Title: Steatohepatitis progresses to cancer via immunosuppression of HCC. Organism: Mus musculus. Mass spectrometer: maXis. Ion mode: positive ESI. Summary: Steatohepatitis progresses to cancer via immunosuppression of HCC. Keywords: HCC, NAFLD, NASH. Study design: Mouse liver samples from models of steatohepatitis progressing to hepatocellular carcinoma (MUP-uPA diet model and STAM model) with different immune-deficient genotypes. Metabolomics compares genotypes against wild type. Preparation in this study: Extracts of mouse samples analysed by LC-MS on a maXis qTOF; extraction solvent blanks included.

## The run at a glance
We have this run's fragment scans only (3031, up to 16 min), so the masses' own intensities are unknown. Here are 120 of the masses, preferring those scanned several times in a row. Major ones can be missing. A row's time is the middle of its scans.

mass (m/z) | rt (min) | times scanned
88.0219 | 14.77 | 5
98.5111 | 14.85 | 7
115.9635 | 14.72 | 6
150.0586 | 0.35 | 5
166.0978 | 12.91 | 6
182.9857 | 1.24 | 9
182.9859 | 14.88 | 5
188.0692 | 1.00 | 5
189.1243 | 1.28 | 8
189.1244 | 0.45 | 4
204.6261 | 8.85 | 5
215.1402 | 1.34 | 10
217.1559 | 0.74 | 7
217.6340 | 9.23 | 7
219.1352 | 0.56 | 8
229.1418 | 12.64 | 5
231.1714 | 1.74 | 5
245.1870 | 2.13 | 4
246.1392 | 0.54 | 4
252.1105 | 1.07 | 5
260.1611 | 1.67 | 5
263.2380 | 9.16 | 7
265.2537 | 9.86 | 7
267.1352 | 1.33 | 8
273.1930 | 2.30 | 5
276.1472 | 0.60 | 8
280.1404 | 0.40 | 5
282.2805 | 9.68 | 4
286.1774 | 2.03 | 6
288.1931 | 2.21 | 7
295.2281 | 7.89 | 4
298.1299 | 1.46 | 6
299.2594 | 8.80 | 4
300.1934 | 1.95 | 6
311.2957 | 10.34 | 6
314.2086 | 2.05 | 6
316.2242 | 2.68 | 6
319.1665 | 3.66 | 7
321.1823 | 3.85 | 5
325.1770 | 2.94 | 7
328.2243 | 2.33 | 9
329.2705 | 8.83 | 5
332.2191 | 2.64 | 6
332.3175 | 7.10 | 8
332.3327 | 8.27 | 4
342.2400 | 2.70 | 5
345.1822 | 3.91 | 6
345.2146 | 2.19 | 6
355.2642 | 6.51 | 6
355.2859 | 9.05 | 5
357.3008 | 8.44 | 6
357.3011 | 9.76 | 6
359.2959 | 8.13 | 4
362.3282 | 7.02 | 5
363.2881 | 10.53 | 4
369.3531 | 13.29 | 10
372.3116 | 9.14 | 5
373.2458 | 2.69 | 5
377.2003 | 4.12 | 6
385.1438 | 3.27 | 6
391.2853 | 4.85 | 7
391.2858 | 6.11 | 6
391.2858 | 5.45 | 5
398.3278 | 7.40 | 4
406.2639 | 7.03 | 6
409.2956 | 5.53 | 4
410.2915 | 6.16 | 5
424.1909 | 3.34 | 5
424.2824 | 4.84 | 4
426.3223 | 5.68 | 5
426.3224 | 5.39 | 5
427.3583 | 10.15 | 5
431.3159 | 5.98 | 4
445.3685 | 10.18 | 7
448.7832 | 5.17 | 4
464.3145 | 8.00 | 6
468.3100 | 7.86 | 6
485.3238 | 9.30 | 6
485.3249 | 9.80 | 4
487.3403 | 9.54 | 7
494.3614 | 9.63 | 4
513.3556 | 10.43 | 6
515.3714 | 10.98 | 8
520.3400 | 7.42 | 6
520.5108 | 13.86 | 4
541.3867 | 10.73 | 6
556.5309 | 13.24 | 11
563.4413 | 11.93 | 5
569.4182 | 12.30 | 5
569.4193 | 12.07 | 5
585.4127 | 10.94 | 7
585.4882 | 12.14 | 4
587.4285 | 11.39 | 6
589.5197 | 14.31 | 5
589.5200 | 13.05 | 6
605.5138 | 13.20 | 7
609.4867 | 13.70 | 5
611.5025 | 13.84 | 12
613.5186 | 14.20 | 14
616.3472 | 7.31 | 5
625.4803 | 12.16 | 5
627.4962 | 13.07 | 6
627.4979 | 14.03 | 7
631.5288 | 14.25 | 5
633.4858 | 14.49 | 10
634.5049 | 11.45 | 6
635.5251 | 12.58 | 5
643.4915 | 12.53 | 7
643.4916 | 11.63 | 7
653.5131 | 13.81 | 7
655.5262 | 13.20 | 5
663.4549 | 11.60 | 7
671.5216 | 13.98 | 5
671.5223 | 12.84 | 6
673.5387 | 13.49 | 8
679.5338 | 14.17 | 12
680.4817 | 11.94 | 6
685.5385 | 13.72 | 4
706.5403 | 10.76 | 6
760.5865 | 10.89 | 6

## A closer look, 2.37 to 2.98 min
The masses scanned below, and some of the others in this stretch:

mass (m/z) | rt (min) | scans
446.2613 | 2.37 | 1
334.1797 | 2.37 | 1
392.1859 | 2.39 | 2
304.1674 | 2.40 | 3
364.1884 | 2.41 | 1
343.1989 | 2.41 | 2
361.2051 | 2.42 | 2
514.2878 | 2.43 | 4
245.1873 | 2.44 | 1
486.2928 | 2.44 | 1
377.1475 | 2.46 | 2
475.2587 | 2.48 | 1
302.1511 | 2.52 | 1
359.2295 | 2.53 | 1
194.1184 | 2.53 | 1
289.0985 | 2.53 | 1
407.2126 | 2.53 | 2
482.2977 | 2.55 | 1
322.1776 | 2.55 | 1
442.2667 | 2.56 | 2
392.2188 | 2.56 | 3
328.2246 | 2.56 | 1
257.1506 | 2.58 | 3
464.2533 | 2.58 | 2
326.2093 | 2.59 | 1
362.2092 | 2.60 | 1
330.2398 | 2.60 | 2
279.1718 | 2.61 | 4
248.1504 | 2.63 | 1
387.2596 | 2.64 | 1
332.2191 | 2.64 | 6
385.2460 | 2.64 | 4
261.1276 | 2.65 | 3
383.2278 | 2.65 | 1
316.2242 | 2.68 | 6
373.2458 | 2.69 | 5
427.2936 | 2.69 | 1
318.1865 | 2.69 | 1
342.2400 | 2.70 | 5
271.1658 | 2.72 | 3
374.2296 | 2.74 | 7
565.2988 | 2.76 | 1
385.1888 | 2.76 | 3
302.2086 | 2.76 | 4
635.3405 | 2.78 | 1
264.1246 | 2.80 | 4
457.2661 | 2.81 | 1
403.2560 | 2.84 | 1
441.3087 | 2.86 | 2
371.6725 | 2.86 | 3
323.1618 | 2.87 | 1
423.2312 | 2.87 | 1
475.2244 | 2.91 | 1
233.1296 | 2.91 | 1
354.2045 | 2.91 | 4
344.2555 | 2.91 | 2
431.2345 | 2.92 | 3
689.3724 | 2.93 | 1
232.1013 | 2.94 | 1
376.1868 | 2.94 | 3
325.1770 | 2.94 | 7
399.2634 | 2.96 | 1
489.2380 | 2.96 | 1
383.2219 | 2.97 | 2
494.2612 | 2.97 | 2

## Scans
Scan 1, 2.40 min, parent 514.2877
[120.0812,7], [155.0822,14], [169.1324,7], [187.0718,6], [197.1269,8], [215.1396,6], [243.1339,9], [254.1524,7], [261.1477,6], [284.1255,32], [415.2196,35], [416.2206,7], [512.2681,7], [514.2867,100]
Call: Ion C23H40N5O8+, likely [M+H]+ of C23H39N5O8; structure open.
Possible structures for C23H39N5O8 [M+H]+ (probability):
- CC(C)CC(NC(=O)C(CCC(=O)O)NC(=O)CNC(=O)C1CCCN1C(=O)C(N)C(C)C)C(=O)O (in silico): 0.07
- CCC(C)C(NC(=O)C(CCC(=O)O)NC(=O)CNC(=O)C1CCCN1C(=O)C(N)C(C)C)C(=O)O (in silico): 0.04
- something else: 0.89
Peaks:
- 514.2867 C23H40N5O8+ (precursor)
- 415.2196 C18H31N4O7+ (C5H9NO lost)
- 243.1339 C11H19N2O4+
- 215.1396 C10H19N2O3+
- 197.1269 C8H15N5O+•
- 187.0718 C7H11N2O4+
- 155.0822 C7H11N2O2+
- 120.0812 C8H10N+

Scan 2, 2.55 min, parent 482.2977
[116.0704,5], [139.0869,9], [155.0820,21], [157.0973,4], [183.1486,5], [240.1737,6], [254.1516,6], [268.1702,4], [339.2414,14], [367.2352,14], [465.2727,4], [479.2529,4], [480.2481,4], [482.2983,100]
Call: Ion C23H40N5O6+, likely [M+H]+ of C23H39N5O6; structure open.
Peaks:
- 482.2983 C23H40N5O6+ (precursor)
- 465.2727 C23H37N4O6+ (NH3 lost)
- 367.2352 C18H31N4O4+
- 240.1737 C17H22N+
- 183.1486 C10H19N2O+
- 157.0973 C7H13N2O2+
- 155.0820 C7H11N2O2+
- 139.0869 C7H11N2O+
- 116.0704 C5H10NO2+

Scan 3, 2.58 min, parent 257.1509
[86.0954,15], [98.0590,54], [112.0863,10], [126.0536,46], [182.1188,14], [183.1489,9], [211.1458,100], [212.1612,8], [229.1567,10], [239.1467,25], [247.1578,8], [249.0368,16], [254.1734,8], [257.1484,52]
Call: The ion is C12H21N2O4+. This scan alone may not settle the call.

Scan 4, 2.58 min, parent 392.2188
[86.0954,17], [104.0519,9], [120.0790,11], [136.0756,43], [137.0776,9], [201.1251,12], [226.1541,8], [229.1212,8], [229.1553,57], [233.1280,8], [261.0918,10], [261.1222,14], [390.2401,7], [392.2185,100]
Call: Ion C20H30N3O5+, likely [M+H]+ of C20H29N3O5; structure open.
Possible structures for C20H29N3O5 [M+H]+ (probability):
- Tyr-Pro-Ile, CCC(C)C(NC(=O)C1CCCN1C(=O)C(N)Cc1ccc(O)cc1)C(=O)O: 0.31
- Tyr-Pro-Leu, CC(C)CC(NC(=O)C1CCCN1C(=O)C(N)Cc1ccc(O)cc1)C(=O)O: 0.19
- CC(C)C(NC(=O)C1CCCCN1C(=O)C(N)Cc1ccc(O)cc1)C(=O)O: 0.05
- something else: 0.45
Peaks:
- 392.2185 C20H30N3O5+ (precursor)
- 233.1280 C13H17N2O2+
- 229.1553 C11H21N2O3+
- 229.1212 C13H15N3O+•
- 226.1541 C11H20N3O2+
- 136.0756 C8H10NO+

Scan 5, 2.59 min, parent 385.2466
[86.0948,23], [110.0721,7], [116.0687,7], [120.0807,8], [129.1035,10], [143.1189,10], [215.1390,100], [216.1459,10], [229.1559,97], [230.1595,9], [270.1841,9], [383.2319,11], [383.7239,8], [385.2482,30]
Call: Ion C18H33N4O5+, likely [M+H]+ of C18H32N4O5; structure open.
Peaks:
- 385.2482 C18H33N4O5+ (precursor)
- 229.1559 C11H21N2O3+
- 215.1390 C10H19N2O3+
- 143.1189 C7H15N2O+
- 120.0807 C8H10N+
- 110.0721 C5H8N3+

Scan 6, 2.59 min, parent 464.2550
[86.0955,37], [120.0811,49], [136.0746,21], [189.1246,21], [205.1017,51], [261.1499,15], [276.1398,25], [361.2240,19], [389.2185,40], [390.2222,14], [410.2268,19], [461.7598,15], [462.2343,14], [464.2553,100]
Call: Best ion formula, uncertain: C25H35N3NaO4+. Another ion of the same compound would help confirm this.
Peaks:
- 464.2553 C25H35N3NaO4+ (precursor)
- 389.2185 C23H30N2NaO2+ (C2H5NO2 lost)
- 361.2240 C22H30N2NaO+
- 276.1398 C19H18NO+
- 261.1499 C16H21O3+
- 205.1017 C16H13+
- 120.0811 C8H10N+

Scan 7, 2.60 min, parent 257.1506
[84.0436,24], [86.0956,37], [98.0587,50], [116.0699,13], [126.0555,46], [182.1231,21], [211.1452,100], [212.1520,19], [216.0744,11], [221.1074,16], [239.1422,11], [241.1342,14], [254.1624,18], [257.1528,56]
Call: Mass differences fit CH2O2 to 211.1452. Small ions: 126.0555 C6H8NO2+, 116.0699 C5H10NO2+.

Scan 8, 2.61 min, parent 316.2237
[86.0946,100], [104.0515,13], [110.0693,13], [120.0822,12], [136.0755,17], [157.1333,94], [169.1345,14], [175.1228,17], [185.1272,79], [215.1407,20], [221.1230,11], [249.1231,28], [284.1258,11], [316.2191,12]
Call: Best ion formula, uncertain: C15H30N3O4+. This scan alone may not settle the call.

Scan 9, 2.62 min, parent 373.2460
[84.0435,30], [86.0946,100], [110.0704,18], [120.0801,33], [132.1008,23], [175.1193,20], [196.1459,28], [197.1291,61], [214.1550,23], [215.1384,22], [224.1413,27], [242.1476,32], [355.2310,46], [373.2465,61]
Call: Best ion formula, uncertain: C17H33N4O5+. This scan alone may not settle the call.
Possible structures for C17H32N4O5 [M+H]+ (probability):
- Leu-Gln-Leu, CC(C)CC(N)C(=O)NC(CCC(N)=O)C(=O)NC(CC(C)C)C(=O)O: 0.05
- Ile-Gln-Ile, CCC(C)C(N)C(=O)NC(CCC(N)=O)C(=O)NC(C(=O)O)C(C)CC: 0.05
- Gln-Ile-Leu, CCC(C)C(NC(=O)C(N)CCC(N)=O)C(=O)NC(CC(C)C)C(=O)O: 0.04
- Leu-Gln-Ile, CCC(C)C(NC(=O)C(CCC(N)=O)NC(=O)C(N)CC(C)C)C(=O)O: 0.04
- Ile-Gln-Leu, CCC(C)C(N)C(=O)NC(CCC(N)=O)C(=O)NC(CC(C)C)C(=O)O: 0.04
- something else: 0.78
Peaks:
- 373.2465 C17H33N4O5+ (precursor)
- 224.1413 C13H20O3+•
- 215.1384 C10H19N2O3+
- 214.1550 C10H20N3O2+
- 197.1291 C10H17N2O2+
- 175.1193 C6H15N4O2+
- 120.0801 C8H10N+

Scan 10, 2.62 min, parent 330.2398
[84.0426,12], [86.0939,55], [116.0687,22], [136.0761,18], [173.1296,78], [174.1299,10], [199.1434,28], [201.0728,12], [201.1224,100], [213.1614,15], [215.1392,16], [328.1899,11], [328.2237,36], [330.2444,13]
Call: The ion is C16H32N3O4+. This scan alone may not settle the call.

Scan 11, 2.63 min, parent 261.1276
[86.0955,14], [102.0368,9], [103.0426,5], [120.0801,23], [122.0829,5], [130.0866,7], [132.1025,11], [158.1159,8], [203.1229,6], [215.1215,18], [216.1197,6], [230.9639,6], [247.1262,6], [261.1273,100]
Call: Best ion formula, uncertain: C11H21N2O3S+.

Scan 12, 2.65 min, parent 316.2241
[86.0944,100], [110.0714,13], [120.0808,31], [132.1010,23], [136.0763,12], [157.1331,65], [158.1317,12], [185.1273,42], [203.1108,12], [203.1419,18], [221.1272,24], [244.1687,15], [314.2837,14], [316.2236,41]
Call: Best ion formula, uncertain: C15H30N3O4+. This scan alone may not settle the call.

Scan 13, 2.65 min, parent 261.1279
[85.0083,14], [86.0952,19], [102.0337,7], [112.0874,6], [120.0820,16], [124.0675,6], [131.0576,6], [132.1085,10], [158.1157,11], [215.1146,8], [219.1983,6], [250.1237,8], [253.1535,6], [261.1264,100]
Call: Best ion formula, uncertain: C11H21N2O3S+. This scan alone may not settle the call.

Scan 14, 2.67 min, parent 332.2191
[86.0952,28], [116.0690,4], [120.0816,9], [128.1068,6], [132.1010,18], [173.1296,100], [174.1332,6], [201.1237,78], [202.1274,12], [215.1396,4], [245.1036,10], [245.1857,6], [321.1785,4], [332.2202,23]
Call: Ion C15H30N3O5+, likely [M+H]+ of C15H29N3O5; structure open. This scan alone may not settle the call.
Possible structures for C15H29N3O5 [M+H]+ (probability):
- Ile-Ser-Ile, CCC(C)C(N)C(=O)NC(CO)C(=O)NC(C(=O)O)C(C)CC: 0.10
- Leu-Ser-Leu, CC(C)CC(N)C(=O)NC(CO)C(=O)NC(CC(C)C)C(=O)O: 0.05
- Ile-Ser-Leu, CCC(C)C(N)C(=O)NC(CO)C(=O)NC(CC(C)C)C(=O)O: 0.04
- Leu-Ser-Ile, CCC(C)C(NC(=O)C(CO)NC(=O)C(N)CC(C)C)C(=O)O: 0.04
- something else: 0.77
Peaks:
- 332.2202 C15H30N3O5+ (precursor)
- 245.1857 C12H25N2O3+ (C3H5NO2 lost)
- 201.1237 C9H17N2O3+
- 173.1296 C8H17N2O2+
- 128.1068 C7H14NO+
- 120.0816 C8H10N+

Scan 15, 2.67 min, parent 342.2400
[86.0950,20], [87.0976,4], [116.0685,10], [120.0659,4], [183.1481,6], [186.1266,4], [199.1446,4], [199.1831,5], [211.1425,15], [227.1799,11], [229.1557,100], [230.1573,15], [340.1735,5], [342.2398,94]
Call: Ion C17H32N3O4+, likely [M+H]+ of C17H31N3O4; structure open. This scan alone may not settle the call.
Possible structures for C17H31N3O4 [M+H]+ (probability):
- diprotin A, CCC(C)C(N)C(=O)N1CCCC1C(=O)NC(C(=O)O)C(C)CC: 0.31
- Ile-Pro-Leu, CCC(C)C(N)C(=O)N1CCCC1C(=O)NC(CC(C)C)C(=O)O: 0.04
- Leu-Pro-Ile, CCC(C)C(NC(=O)C1CCCN1C(=O)C(N)CC(C)C)C(=O)O: 0.04
- something else: 0.61
Peaks:
- 342.2398 C17H32N3O4+ (precursor)
- 229.1557 C11H21N2O3+
- 199.1446 C10H19N2O2+

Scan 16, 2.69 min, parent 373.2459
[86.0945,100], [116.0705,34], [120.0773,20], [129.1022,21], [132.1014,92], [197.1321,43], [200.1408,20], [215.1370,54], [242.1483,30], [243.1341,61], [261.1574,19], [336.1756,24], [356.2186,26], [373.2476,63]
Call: Mass differences fit NH3 to 356.2186. Small ions: 116.0705 C5H10NO2+.

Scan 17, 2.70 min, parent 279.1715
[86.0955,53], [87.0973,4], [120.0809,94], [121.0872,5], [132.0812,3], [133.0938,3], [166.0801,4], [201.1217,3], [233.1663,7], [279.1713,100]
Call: Tentatively H-Leu-Phe-OH, CC(C)CC(N)C(=O)NC(Cc1ccccc1)C(=O)O or a related isomer (C15H22N2O3, [M+H]+). Likely class: Carboxylic acids and derivatives. This scan alone may not settle the call.
Possible structures for C15H22N2O3 [M+H]+ (probability):
- H-Leu-Phe-OH, CC(C)CC(N)C(=O)NC(Cc1ccccc1)C(=O)O: 0.31
- H-Ile-Phe, CCC(C)C(N)C(=O)NC(Cc1ccccc1)C(=O)O: 0.07
- something else: 0.62
Peaks:
- 279.1713 C15H23N2O3+ (precursor)
- 233.1663 C14H21N2O+ (CH2O2 lost)
- 120.0809 C8H10N+

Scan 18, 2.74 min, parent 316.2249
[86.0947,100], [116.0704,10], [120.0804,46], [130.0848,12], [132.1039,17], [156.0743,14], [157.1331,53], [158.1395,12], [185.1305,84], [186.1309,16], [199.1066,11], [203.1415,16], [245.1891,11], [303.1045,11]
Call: Best ion formula, uncertain: C15H30N3O4+. This scan alone may not settle the call. Much of the strong signal is not assigned to this ion.

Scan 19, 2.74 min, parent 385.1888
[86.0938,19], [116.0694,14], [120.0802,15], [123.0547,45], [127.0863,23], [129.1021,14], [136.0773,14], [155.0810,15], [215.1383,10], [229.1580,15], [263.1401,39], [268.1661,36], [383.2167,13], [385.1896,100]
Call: Small ions: 120.0802 C8H10N+. Ranked ion formulas (unconfirmed): C20H25N4O4+ 0.17.

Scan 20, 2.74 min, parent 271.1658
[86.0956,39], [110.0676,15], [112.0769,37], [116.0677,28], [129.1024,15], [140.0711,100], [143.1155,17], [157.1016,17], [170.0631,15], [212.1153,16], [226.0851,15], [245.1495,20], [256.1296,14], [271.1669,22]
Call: Best ion formula, uncertain: C13H23N2O4+. This scan alone may not settle the call.

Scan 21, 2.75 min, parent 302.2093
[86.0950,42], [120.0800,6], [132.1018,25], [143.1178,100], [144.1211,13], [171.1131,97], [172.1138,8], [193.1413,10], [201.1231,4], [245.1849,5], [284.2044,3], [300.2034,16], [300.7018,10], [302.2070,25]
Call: Best ion formula, uncertain: C14H28N3O4+. This scan alone may not settle the call.
Possible structures for C14H27N3O4 [M+H]+ (probability):
- Gly-Leu-Leu, CC(C)CC(NC(=O)C(CC(C)C)NC(=O)CN)C(=O)O: 0.13
- Gly-Ile-Leu, CCC(C)C(NC(=O)CN)C(=O)NC(CC(C)C)C(=O)O: 0.07
- Gly-Leu-Ile, CCC(C)C(NC(=O)C(CC(C)C)NC(=O)CN)C(=O)O: 0.05
- Gly-Ile-Ile, CCC(C)C(NC(=O)C(NC(=O)CN)C(C)CC)C(=O)O: 0.04
- CC(C)CC(N)C(=O)NCC(=O)NC(CC(C)C)C(=O)O: 0.04
- something else: 0.67
Peaks:
- 302.2070 C14H28N3O4+ (precursor)
- 171.1131 C8H15N2O2+
- 143.1178 C7H15N2O+
- 132.1018 C6H14NO2+
- 120.0800 C8H10N+

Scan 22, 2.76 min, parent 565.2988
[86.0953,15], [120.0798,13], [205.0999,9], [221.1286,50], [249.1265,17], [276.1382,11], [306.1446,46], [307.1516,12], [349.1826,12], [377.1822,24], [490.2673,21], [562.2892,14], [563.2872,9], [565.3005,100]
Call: Ion C26H41N6O8+, likely [M+H]+ of C26H40N6O8; structure open.
Peaks:
- 565.3005 C26H41N6O8+ (precursor)
- 490.2673 C24H36N5O6+ (C2H5NO2 lost)
- 377.1822 C18H25N4O5+
- 349.1826 C12H25N6O6+
- 306.1446 C15H20N3O4+
- 276.1382 C19H18NO+
- 221.1286 C12H17N2O2+

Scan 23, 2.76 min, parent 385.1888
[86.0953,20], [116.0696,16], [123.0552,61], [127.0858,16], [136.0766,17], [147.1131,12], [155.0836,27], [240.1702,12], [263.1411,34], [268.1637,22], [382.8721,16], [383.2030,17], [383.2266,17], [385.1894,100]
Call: Small ions: 147.1131 C6H15N2O2+, 136.0766 C8H10NO+.

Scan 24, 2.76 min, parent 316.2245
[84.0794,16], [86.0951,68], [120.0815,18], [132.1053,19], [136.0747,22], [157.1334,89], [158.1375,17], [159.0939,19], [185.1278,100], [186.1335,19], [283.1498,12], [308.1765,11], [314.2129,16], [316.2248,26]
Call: Best ion formula, uncertain: C15H30N3O4+. This scan alone may not settle the call.

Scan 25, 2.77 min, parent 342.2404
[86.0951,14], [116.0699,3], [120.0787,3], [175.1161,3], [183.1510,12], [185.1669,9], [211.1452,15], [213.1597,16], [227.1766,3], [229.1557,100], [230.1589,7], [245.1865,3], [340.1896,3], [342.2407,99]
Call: Tentatively diprotin A, CCC(C)C(N)C(=O)N1CCCC1C(=O)NC(C(=O)O)C(C)CC or a related isomer (C17H31N3O4, [M+H]+). Likely class: Carboxylic acids and derivatives.
Possible structures for C17H31N3O4 [M+H]+ (probability):
- diprotin A, CCC(C)C(N)C(=O)N1CCCC1C(=O)NC(C(=O)O)C(C)CC: 0.16
- something else: 0.84
Peaks:
- 342.2407 C17H32N3O4+ (precursor)
- 229.1557 C11H21N2O3+
- 213.1597 C11H21N2O2+
- 211.1452 C11H19N2O2+

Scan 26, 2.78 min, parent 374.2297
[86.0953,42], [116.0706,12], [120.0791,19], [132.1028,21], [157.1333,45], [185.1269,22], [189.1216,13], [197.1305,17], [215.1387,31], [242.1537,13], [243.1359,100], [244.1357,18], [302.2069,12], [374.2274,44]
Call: Best ion formula, uncertain: C17H32N3O6+.
Peaks:
- 374.2274 C17H32N3O6+ (precursor)
- 302.2069 C14H28N3O4+ (C3H4O2 lost)
- 243.1359 C14H17N3O+•
- 242.1537 C16H20NO+
- 215.1387 C10H19N2O3+
- 157.1333 C8H17N2O+
- 132.1028 C6H14NO2+
- 116.0706 C5H10NO2+

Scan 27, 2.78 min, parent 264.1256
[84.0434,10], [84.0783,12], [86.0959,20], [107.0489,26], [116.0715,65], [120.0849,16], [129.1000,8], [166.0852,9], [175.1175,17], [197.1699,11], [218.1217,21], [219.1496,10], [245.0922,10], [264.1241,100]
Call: Small ions: 116.0715 C5H10NO2+, 86.0959 C5H12N+.

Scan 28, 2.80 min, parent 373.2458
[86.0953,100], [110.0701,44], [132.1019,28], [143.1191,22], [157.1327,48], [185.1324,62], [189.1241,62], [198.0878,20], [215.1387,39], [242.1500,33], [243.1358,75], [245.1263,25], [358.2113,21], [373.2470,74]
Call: Ion C17H33N4O5+, likely [M+H]+ of C17H32N4O5; structure open. This scan alone may not settle the call.
Peaks:
- 373.2470 C17H33N4O5+ (precursor)
- 243.1358 C14H17N3O+•
- 242.1500 C11H20N3O3+
- 215.1387 C10H19N2O3+
- 198.0878 C8H12N3O3+
- 189.1241 C8H17N2O3+
- 185.1324 C14H17+
- 132.1019 C6H14NO2+

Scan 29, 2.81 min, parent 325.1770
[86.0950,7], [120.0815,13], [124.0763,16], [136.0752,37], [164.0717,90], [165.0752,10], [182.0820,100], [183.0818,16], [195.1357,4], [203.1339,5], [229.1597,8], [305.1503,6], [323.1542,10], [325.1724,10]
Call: Best ion formula, uncertain: C16H25N2O5+. Another ion of the same compound would help confirm this.
Peaks:
- 325.1724 C16H25N2O5+ (precursor)
- 182.0820 C9H12NO3+
- 164.0717 C9H10NO2+
- 136.0752 C8H10NO+
- 124.0763 C7H10NO+
- 120.0815 C8H10N+

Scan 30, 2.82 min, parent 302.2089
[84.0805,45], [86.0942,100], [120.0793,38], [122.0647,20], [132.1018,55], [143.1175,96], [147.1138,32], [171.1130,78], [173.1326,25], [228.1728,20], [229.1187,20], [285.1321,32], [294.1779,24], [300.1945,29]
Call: Best ion formula, uncertain: C14H28N3O4+. This scan alone may not settle the call.

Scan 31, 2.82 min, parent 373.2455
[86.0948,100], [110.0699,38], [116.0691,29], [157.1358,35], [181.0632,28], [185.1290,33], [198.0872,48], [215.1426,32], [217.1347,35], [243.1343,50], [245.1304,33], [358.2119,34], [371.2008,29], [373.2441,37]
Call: The ion is C17H33N4O5+. This scan alone may not settle the call.

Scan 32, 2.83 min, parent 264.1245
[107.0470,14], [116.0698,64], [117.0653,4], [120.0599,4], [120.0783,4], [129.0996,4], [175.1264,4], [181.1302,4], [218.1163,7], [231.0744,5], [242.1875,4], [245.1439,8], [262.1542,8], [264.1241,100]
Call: Ion C14H18NO4+, likely [M+H]+ of C14H17NO4; structure open. This scan alone may not settle the call.
Possible structures for C14H17NO4 [M+H]+ (probability):
- 1-[2-(2-methoxyphenyl)acetyl]pyrrolidine-2-carboxylic acid, COc1ccccc1CC(=O)N1CCCC1C(=O)O: 0.06
- O=C(O)C1CCCN1C(=O)CCc1ccc(O)cc1 (in silico): 0.04
- something else: 0.90
Peaks:
- 264.1241 C14H18NO4+ (precursor)
- 116.0698 C5H10NO2+

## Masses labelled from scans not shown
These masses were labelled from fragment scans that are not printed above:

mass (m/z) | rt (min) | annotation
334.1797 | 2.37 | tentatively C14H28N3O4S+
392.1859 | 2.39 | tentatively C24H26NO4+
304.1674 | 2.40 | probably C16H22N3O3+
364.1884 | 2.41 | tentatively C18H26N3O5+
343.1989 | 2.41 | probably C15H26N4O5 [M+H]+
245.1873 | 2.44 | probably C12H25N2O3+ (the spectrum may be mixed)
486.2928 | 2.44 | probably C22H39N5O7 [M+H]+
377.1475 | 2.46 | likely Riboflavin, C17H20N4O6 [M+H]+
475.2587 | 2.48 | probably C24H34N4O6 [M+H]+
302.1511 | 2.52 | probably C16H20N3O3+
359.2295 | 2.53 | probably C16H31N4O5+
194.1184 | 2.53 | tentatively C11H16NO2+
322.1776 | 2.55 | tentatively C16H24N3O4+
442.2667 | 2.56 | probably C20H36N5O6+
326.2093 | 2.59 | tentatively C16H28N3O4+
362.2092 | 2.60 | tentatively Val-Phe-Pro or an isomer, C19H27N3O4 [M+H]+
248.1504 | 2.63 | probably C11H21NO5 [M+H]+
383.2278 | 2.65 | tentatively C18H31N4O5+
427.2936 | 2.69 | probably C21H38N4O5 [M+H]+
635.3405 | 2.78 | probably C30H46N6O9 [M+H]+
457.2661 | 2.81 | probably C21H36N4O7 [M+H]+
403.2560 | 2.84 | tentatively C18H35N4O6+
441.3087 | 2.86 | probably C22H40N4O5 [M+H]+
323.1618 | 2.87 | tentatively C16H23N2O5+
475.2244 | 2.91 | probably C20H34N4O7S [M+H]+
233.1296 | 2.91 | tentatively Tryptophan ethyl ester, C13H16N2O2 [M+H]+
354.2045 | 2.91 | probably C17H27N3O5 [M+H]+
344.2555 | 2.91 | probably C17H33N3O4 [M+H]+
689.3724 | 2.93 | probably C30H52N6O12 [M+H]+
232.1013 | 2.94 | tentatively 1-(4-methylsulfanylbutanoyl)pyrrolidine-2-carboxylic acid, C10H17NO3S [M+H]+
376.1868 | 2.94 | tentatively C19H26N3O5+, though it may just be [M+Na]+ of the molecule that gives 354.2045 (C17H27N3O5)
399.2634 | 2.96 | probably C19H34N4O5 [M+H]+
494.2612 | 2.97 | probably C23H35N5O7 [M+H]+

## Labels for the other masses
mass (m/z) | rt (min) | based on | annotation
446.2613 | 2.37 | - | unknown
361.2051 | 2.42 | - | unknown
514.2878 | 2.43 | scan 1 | probably C23H39N5O8 [M+H]+
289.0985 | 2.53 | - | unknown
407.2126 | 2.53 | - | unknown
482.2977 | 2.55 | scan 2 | probably C23H39N5O6 [M+H]+
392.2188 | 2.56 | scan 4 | probably C20H29N3O5 [M+H]+
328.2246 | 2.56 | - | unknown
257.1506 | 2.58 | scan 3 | probably C12H21N2O4+
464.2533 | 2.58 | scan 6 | tentatively C25H35N3NaO4+
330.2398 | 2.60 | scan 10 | probably C16H32N3O4+
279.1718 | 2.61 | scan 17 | tentatively H-Leu-Phe-OH or an isomer, C15H22N2O3 [M+H]+
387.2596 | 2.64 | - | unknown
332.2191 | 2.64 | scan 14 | probably C15H29N3O5 [M+H]+
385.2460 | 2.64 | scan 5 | probably C18H32N4O5 [M+H]+
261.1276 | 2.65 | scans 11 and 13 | tentatively C11H21N2O3S+
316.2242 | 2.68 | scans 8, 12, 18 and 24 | tentatively C15H30N3O4+
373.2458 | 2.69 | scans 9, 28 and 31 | probably C17H32N4O5 [M+H]+
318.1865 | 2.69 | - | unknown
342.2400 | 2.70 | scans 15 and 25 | tentatively diprotin A or an isomer, C17H31N3O4 [M+H]+
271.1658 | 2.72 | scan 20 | tentatively C13H23N2O4+
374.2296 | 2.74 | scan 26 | tentatively C17H32N3O6+
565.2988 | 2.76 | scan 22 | probably C26H40N6O8 [M+H]+
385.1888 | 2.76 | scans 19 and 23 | unknown
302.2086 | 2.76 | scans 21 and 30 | tentatively C14H28N3O4+
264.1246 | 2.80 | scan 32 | probably C14H17NO4 [M+H]+
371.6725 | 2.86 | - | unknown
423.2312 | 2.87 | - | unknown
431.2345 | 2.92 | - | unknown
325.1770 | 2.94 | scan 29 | tentatively C16H25N2O5+
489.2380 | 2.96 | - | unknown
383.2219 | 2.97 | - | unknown